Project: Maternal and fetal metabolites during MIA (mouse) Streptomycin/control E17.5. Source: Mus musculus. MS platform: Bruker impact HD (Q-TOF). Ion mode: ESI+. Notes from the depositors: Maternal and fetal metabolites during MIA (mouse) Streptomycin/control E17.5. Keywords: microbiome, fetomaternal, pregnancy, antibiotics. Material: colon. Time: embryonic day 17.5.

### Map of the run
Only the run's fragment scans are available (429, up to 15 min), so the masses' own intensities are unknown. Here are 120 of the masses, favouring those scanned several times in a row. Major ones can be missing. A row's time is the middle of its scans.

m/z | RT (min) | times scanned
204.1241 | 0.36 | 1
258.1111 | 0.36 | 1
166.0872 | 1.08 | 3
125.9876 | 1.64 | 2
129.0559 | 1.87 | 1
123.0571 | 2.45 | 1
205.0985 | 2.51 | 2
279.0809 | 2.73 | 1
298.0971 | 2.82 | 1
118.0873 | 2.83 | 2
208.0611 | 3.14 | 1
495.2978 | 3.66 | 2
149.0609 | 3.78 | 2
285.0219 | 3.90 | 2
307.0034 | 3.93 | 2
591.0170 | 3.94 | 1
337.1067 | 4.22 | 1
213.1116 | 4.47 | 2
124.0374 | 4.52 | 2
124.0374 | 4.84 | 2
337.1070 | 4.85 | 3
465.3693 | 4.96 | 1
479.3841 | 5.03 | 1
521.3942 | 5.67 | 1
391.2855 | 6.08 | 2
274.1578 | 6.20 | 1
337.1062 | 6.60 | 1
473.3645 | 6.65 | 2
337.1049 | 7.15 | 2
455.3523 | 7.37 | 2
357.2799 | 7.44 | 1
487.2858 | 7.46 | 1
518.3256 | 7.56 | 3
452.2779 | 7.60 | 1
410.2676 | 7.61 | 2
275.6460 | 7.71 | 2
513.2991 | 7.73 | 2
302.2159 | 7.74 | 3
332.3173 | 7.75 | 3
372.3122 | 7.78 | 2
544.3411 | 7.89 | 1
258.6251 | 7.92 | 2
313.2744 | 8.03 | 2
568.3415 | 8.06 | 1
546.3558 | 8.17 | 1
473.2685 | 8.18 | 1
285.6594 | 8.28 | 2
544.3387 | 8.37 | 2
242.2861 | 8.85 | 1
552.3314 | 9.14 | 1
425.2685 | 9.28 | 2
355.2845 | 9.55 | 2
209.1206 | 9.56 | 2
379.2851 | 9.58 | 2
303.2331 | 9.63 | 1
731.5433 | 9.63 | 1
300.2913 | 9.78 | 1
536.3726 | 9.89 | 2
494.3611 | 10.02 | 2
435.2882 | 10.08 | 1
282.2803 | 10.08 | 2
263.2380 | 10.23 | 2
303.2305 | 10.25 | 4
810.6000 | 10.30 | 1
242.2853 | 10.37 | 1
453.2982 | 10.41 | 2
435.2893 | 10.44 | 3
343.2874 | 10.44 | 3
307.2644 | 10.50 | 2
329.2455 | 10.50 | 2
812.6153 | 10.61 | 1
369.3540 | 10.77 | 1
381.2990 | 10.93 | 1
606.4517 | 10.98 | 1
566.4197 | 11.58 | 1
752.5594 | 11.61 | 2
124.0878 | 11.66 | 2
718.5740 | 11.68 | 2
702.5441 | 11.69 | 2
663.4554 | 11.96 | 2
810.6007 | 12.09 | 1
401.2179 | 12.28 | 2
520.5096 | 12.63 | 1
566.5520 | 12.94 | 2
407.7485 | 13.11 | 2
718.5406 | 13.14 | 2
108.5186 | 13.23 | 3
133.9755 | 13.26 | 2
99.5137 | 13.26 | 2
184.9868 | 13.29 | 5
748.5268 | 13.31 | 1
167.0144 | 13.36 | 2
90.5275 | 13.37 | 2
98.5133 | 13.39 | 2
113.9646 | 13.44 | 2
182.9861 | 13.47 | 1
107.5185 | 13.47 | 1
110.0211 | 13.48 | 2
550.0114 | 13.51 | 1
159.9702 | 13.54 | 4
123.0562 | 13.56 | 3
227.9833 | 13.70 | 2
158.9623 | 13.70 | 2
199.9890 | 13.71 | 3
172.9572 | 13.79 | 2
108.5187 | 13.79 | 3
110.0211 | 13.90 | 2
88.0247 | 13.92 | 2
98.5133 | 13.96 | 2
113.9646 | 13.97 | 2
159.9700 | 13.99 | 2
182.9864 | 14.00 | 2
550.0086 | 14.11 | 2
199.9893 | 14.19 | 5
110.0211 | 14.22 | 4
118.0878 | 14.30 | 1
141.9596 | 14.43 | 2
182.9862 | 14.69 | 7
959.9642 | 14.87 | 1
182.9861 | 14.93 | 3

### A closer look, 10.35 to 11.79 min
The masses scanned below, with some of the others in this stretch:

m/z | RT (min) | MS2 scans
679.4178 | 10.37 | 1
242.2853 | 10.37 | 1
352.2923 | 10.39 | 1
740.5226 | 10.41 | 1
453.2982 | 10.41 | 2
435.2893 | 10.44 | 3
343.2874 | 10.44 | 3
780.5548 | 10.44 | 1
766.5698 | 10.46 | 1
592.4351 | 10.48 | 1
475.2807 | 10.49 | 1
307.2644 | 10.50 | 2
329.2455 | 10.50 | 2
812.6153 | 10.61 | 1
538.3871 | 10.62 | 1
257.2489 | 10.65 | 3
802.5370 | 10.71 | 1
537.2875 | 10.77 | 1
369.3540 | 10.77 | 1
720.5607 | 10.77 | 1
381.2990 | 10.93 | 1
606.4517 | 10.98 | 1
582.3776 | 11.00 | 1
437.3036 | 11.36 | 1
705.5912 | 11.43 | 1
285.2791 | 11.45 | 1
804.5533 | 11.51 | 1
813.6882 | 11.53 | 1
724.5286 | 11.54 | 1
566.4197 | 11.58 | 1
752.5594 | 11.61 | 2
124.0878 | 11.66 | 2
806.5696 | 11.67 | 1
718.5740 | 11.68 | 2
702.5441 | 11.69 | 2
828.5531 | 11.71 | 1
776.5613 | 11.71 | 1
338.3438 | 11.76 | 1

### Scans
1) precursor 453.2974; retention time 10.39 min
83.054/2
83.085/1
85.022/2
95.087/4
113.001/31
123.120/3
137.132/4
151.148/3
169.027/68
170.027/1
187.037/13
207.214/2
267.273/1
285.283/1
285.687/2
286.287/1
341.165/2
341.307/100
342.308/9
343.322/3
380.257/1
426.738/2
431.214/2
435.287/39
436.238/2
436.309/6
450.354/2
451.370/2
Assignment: Tentatively CCCCCCCCCCCCCCCCCC(=O)OCC(O)COP(=O)(O)OC or a related isomer (C22H45O7P, [M+H]+). (p = 0.52). Likely class: Glycerophospholipids.
Structure candidates for C22H45O7P [M+H]+, most likely first: CCCCCCCCCCCCCCCCCC(=O)OCC(O)COP(=O)(O)OC (37%) | CCCCCCCCCCCCCCCCCC(=O)OC(CO)COP(=O)(O)OC (in silico) (3%) | other (60%)
Assigned peaks: 95.087 C7H11+ | 113.001 CH6O4P+ | 137.132 C10H17+ | 169.027 C4H10O5P+ | 187.037 C4H12O6P+ | 341.307 C21H41O3+ | 435.287 C22H44O6P+

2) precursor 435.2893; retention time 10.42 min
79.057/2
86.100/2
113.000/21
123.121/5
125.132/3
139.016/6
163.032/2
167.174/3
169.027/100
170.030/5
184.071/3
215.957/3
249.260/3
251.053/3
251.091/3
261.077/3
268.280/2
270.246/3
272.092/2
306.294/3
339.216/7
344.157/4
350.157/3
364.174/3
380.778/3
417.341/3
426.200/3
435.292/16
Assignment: Elutes with scan 1, and the two masses fit one molecule, C22H45O7P, as [M+H]+ there and [M+H-H2O]+ here. That would make the ion C22H44O6P+.
Assigned peaks: 113.000 CH6O4P+ | 139.016 C3H8O4P+ | 169.027 C4H10O5P+ | 435.292 precursor

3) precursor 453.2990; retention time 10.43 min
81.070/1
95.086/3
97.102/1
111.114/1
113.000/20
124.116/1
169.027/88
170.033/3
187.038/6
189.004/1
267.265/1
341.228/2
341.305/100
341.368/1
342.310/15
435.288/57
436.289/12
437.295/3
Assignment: Tentatively CCCCCCCCCCCCCCCCCC(=O)OCC(O)COP(=O)(O)OC or a related isomer (C22H45O7P, [M+H]+). (p = 0.53). Likely class: Glycerophospholipids.
Structure candidates for C22H45O7P [M+H]+, most likely first: CCCCCCCCCCCCCCCCCC(=O)OCC(O)COP(=O)(O)OC (38%) | CCCCCCCCCCCCCCCCCC(=O)OC(CO)COP(=O)(O)OC (in silico) (3%) | other (59%)
Assigned peaks: 113.000 CH6O4P+ | 169.027 C4H10O5P+ | 187.038 C4H12O6P+ | 341.305 C21H41O3+ | 435.288 C22H44O6P+

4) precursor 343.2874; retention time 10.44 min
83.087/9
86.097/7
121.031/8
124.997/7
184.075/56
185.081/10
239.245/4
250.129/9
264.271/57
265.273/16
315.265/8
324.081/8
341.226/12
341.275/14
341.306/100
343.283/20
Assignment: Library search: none. No confident formula.

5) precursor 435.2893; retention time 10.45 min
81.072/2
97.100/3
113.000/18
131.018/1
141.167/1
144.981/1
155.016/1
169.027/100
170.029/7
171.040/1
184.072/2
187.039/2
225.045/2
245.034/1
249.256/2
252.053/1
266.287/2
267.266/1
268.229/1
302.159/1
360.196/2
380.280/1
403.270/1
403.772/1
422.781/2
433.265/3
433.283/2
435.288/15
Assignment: Appears at about the same time as scan 1, and the two masses fit one molecule, C22H45O7P, as [M+H]+ there and [M+H-H2O]+ here. That would make the ion C22H44O6P+.
Assigned peaks: 113.000 CH6O4P+ | 169.027 C4H10O5P+

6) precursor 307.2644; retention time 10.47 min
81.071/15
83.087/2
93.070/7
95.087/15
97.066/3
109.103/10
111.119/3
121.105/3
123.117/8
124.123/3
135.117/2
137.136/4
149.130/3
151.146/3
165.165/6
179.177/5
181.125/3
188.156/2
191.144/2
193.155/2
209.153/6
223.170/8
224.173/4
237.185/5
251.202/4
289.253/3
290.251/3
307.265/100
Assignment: Ion C20H35O2+, likely [M+H]+ of C20H34O2; structure open. (p = 0.78).
Assigned peaks: 81.071 C6H9+ | 83.087 C6H11+ | 93.070 C7H9+ | 95.087 C7H11+ | 97.066 C6H9O+ | 109.103 C8H13+ | 111.119 C8H15+ | 123.117 C9H15+ | 135.117 C10H15+ | 165.165 C12H21+ | 191.144 C13H19O+ | 209.153 C13H21O2+ | 223.170 C14H23O2+ | 237.185 C15H25O2+ | 251.202 C16H27O2+ | 289.253 C20H33O+ | 307.265 precursor

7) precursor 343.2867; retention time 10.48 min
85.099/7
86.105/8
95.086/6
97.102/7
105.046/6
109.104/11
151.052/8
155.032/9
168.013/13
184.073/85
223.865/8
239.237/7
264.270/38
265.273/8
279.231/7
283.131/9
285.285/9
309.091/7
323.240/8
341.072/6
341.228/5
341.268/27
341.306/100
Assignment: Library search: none. No confident formula.

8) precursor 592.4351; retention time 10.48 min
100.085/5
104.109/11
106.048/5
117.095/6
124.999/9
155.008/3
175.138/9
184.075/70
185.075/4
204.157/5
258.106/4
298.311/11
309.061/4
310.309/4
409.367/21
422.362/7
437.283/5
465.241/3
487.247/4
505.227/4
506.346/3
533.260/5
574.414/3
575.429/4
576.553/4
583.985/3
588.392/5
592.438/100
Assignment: Likely the lipid PC O-23:1 (C31H62NO7P, [M+H]+). (p = 0.76).
Assigned peaks: 298.311 C19H40NO+ | 409.367 C26H49O3+ | 422.362 C26H48NO3+ | 592.438 precursor

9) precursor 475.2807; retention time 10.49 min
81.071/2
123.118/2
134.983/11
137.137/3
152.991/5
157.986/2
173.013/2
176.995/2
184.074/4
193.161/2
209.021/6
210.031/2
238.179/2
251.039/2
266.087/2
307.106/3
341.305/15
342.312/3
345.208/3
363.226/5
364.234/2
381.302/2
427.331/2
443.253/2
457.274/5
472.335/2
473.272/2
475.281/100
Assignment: Tentatively CCCCCCCCCCCCCCCCCC(=O)OCC(O)COP(=O)(O)OC or a related isomer (C22H45O7P, [M+Na]+). (p = 0.67). Likely class: Glycerophospholipids.
Assigned peaks: 81.071 C6H9+ | 123.118 C9H15+ | 134.983 CH5NaO4P+ | 341.305 C21H41O3+ | 363.226 C16H37NaO5P+ | 381.302 C21H42NaO4+ | 443.253 C21H41NaO6P+ | 457.274 C22H43NaO6P+ | 475.281 precursor

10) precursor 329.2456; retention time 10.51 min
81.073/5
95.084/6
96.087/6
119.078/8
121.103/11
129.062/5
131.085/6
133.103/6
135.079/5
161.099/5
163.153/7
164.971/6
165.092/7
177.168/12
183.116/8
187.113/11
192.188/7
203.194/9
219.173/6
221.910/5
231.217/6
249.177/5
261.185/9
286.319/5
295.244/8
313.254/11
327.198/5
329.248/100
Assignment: Comes out with scan 6, and together they fit one molecule, C20H34O2, as [M+H]+ there and [M+Na]+ here. So this ion is probably C20H34NaO2+.

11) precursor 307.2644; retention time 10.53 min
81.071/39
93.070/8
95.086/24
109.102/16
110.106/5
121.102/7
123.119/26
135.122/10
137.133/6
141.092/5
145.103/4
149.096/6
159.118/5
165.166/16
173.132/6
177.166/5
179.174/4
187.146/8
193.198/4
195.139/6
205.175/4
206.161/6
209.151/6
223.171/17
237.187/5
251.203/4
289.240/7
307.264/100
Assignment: Ion C20H35O2+, likely [M+H]+ of C20H34O2; structure open. (p = 0.82). Likely class: Fatty Acyls.
Assigned peaks: 81.071 C6H9+ | 93.070 C7H9+ | 95.086 C7H11+ | 109.102 C8H13+ | 121.102 C9H13+ | 137.133 C10H17+ | 141.092 C8H13O2+ | 145.103 C11H13+ | 149.096 C10H13O+ | 159.118 C12H15+ | 165.166 C12H21+ | 177.166 C13H21+ | 195.139 C12H19O2+ | 223.171 C14H23O2+ | 237.187 C15H25O2+ | 251.203 C16H27O2+ | 307.264 precursor

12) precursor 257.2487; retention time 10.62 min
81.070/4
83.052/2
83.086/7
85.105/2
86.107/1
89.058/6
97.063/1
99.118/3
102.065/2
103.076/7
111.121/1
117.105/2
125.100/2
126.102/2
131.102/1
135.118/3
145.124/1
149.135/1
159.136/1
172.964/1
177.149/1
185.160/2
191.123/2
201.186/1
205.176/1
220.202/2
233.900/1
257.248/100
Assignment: Ion C16H33O2+, likely [M+H]+ of C16H32O2; structure open.

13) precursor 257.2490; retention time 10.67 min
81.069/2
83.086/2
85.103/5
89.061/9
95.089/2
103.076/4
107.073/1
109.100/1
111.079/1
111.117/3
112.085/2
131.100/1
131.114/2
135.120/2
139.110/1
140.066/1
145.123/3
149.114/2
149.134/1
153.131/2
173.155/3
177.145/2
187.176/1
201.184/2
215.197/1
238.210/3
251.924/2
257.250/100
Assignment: The ion is C16H33O2+.

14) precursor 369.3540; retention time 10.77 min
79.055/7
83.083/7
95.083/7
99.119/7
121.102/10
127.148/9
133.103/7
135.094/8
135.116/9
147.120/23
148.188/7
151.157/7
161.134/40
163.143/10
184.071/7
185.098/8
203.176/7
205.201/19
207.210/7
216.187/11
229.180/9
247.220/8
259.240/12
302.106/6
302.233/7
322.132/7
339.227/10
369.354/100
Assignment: The ion is C27H45+. A better scan would help confirm this.

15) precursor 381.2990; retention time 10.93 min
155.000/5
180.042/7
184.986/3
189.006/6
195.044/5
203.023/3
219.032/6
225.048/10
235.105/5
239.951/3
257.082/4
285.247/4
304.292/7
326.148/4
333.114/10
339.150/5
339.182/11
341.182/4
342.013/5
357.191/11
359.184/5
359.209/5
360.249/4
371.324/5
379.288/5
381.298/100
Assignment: The ion is C21H42NaO4+. This ion alone may not settle the call.

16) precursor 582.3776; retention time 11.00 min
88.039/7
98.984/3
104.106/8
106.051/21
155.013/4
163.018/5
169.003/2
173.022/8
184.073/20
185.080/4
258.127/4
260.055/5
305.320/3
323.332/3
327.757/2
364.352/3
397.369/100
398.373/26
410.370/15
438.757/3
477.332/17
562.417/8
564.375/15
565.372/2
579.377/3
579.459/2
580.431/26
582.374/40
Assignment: Tentatively the lipid LPS 22:0 (C28H56NO9P, [M+H]+). (p = 0.62).
Assigned peaks: 88.039 C3H6NO2+ | 104.106 C5H14NO+ | 106.051 C3H8NO3+ | 173.022 C3H10O6P+ | 184.073 C5H15NO4P+ | 397.369 C25H49O3+ | 582.374 precursor

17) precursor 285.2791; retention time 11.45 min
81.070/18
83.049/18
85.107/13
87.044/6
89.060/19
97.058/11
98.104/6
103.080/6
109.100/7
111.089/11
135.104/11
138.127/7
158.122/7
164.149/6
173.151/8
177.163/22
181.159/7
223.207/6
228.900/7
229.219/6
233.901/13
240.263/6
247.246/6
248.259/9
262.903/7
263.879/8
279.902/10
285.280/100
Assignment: Ion formula probably C18H37O2+.

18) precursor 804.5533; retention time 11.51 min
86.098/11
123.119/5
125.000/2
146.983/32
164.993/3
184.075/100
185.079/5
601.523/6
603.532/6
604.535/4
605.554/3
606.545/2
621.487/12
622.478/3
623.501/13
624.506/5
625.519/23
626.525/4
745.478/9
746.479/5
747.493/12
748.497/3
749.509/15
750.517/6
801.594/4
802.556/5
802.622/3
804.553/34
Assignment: Likely the lipid PC 38:7 (C46H78NO8P, [M+H]+). A better scan would help confirm this. (p = 0.87).
Assigned peaks: 86.098 C5H12N+ | 601.523 C39H69O4+ | 604.535 C38H70NO4+ | 745.478 C43H70O8P+ | 746.479 C42H69NO8P+ | 749.509 C43H74O8P+ | 804.553 precursor

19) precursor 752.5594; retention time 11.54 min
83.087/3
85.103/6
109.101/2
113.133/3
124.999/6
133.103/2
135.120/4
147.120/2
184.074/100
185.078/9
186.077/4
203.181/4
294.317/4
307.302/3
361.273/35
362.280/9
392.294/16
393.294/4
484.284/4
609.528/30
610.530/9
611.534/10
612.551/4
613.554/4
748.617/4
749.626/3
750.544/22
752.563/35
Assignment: Ion formula probably C43H79NO7P+. (p = 0.55).
Assigned peaks: 85.103 C6H13+ | 184.074 C5H15NO4P+ | 361.273 C23H37O3+ | 612.551 C37H75NO3P+ | 752.563 precursor

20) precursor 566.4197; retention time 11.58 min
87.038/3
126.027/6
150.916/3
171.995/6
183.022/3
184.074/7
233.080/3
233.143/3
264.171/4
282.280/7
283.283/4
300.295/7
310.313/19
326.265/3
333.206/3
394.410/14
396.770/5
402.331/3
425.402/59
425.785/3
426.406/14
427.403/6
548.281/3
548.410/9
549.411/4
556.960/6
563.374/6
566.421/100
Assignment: Ion formula probably C29H61NO7P+. (p = 0.80). Likely class: Glycerophospholipids.
Assigned peaks: 183.022 C8H8O3P+ | 184.074 C5H15NO4P+ | 282.280 C18H36NO+ | 310.313 C20H40NO+ | 425.402 C27H53O3+ | 548.410 C29H59NO6P+ | 566.421 precursor

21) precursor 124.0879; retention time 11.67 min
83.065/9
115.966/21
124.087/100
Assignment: Ion formula probably C6H10N3+. A better scan would help confirm this.

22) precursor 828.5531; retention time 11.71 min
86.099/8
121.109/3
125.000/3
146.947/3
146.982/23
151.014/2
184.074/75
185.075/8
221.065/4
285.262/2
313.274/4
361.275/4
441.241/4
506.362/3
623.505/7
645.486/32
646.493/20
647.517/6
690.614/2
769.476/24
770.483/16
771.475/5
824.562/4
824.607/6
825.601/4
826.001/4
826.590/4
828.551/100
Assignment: Ion formula probably C46H80NNaO8P+. (p = 0.63). Likely class: Glycerophospholipids.
Assigned peaks: 146.947 C3O5P+ | 146.982 C2H5NaO4P+ | 313.274 C19H37O3+ | 646.493 C37H70NNaO4P+ | 769.476 C43H71NaO8P+ | 828.551 precursor

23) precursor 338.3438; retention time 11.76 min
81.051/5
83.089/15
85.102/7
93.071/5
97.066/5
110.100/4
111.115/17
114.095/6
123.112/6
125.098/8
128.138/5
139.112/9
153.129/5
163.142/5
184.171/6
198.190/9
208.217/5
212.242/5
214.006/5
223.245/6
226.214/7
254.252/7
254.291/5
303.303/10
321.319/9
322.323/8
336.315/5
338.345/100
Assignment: Ion formula probably C22H44NO+.

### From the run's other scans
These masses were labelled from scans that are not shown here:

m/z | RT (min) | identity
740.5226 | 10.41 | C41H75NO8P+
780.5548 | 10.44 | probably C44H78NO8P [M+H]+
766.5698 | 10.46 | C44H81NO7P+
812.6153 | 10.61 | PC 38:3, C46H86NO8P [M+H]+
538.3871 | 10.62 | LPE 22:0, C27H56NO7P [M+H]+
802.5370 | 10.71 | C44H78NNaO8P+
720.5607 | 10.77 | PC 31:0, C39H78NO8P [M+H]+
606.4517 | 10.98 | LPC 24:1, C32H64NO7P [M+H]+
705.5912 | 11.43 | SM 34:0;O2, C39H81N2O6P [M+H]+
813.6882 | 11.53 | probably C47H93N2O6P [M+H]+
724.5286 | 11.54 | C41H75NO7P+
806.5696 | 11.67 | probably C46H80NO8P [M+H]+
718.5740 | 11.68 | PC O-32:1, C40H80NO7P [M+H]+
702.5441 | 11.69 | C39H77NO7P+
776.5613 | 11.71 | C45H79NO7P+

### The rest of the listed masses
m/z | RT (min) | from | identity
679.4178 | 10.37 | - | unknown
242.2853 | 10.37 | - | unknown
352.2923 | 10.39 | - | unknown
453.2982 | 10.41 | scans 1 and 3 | tentatively CCCCCCCCCCCCCCCCCC(=O)OCC(O)COP(=O)(O)OC or an isomer, C22H45O7P [M+H]+
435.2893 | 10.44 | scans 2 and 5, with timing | probably [M+H-H2O]+ of the molecule that gives 453.2982 (tentatively CCCCCCCCCCCCCCCCCC(=O)OCC(O)COP(=O)(O)OC or an isomer)
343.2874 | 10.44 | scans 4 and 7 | unknown
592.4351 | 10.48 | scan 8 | likely PC O-23:1, C31H62NO7P [M+H]+
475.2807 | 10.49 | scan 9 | tentatively CCCCCCCCCCCCCCCCCC(=O)OCC(O)COP(=O)(O)OC or an isomer, C22H45O7P [M+Na]+
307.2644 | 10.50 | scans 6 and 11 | probably C20H34O2 [M+H]+
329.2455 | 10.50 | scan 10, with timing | probably [M+Na]+ of the molecule that gives 307.2644 (C20H34O2)
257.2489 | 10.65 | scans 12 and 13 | probably C16H32O2 [M+H]+
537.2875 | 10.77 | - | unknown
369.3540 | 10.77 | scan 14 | probably C27H45+
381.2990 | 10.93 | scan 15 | probably C21H42NaO4+
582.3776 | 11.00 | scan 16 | tentatively LPS 22:0, C28H56NO9P [M+H]+
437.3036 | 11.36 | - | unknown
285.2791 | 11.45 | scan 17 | tentatively C18H37O2+
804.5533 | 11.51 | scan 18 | likely PC 38:7, C46H78NO8P [M+H]+
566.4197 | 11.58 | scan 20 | tentatively C29H61NO7P+
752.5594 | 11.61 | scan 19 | tentatively C43H79NO7P+
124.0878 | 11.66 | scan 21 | tentatively C6H10N3+
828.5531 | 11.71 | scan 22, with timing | probably [M+Na]+ of the molecule that gives 806.5696 (C46H80NO8P)
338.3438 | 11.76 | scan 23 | tentatively C22H44NO+

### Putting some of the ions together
- At 10.41 min, 2 masses probably come from one molecule, tentatively CCCCCCCCCCCCCCCCCC(=O)OCC(O)COP(=O)(O)OC or an isomer (C22H45O7P): 453.2982 [M+H]+ and 435.2893 [M+H-H2O]+.
- At 10.50 min, 2 masses probably come from one molecule, C20H34O2: 307.2644 [M+H]+ and 329.2455 [M+Na]+.
- At 11.67 min, 2 masses probably come from one molecule, C46H80NO8P: 806.5696 [M+H]+ and 828.5531 [M+Na]+.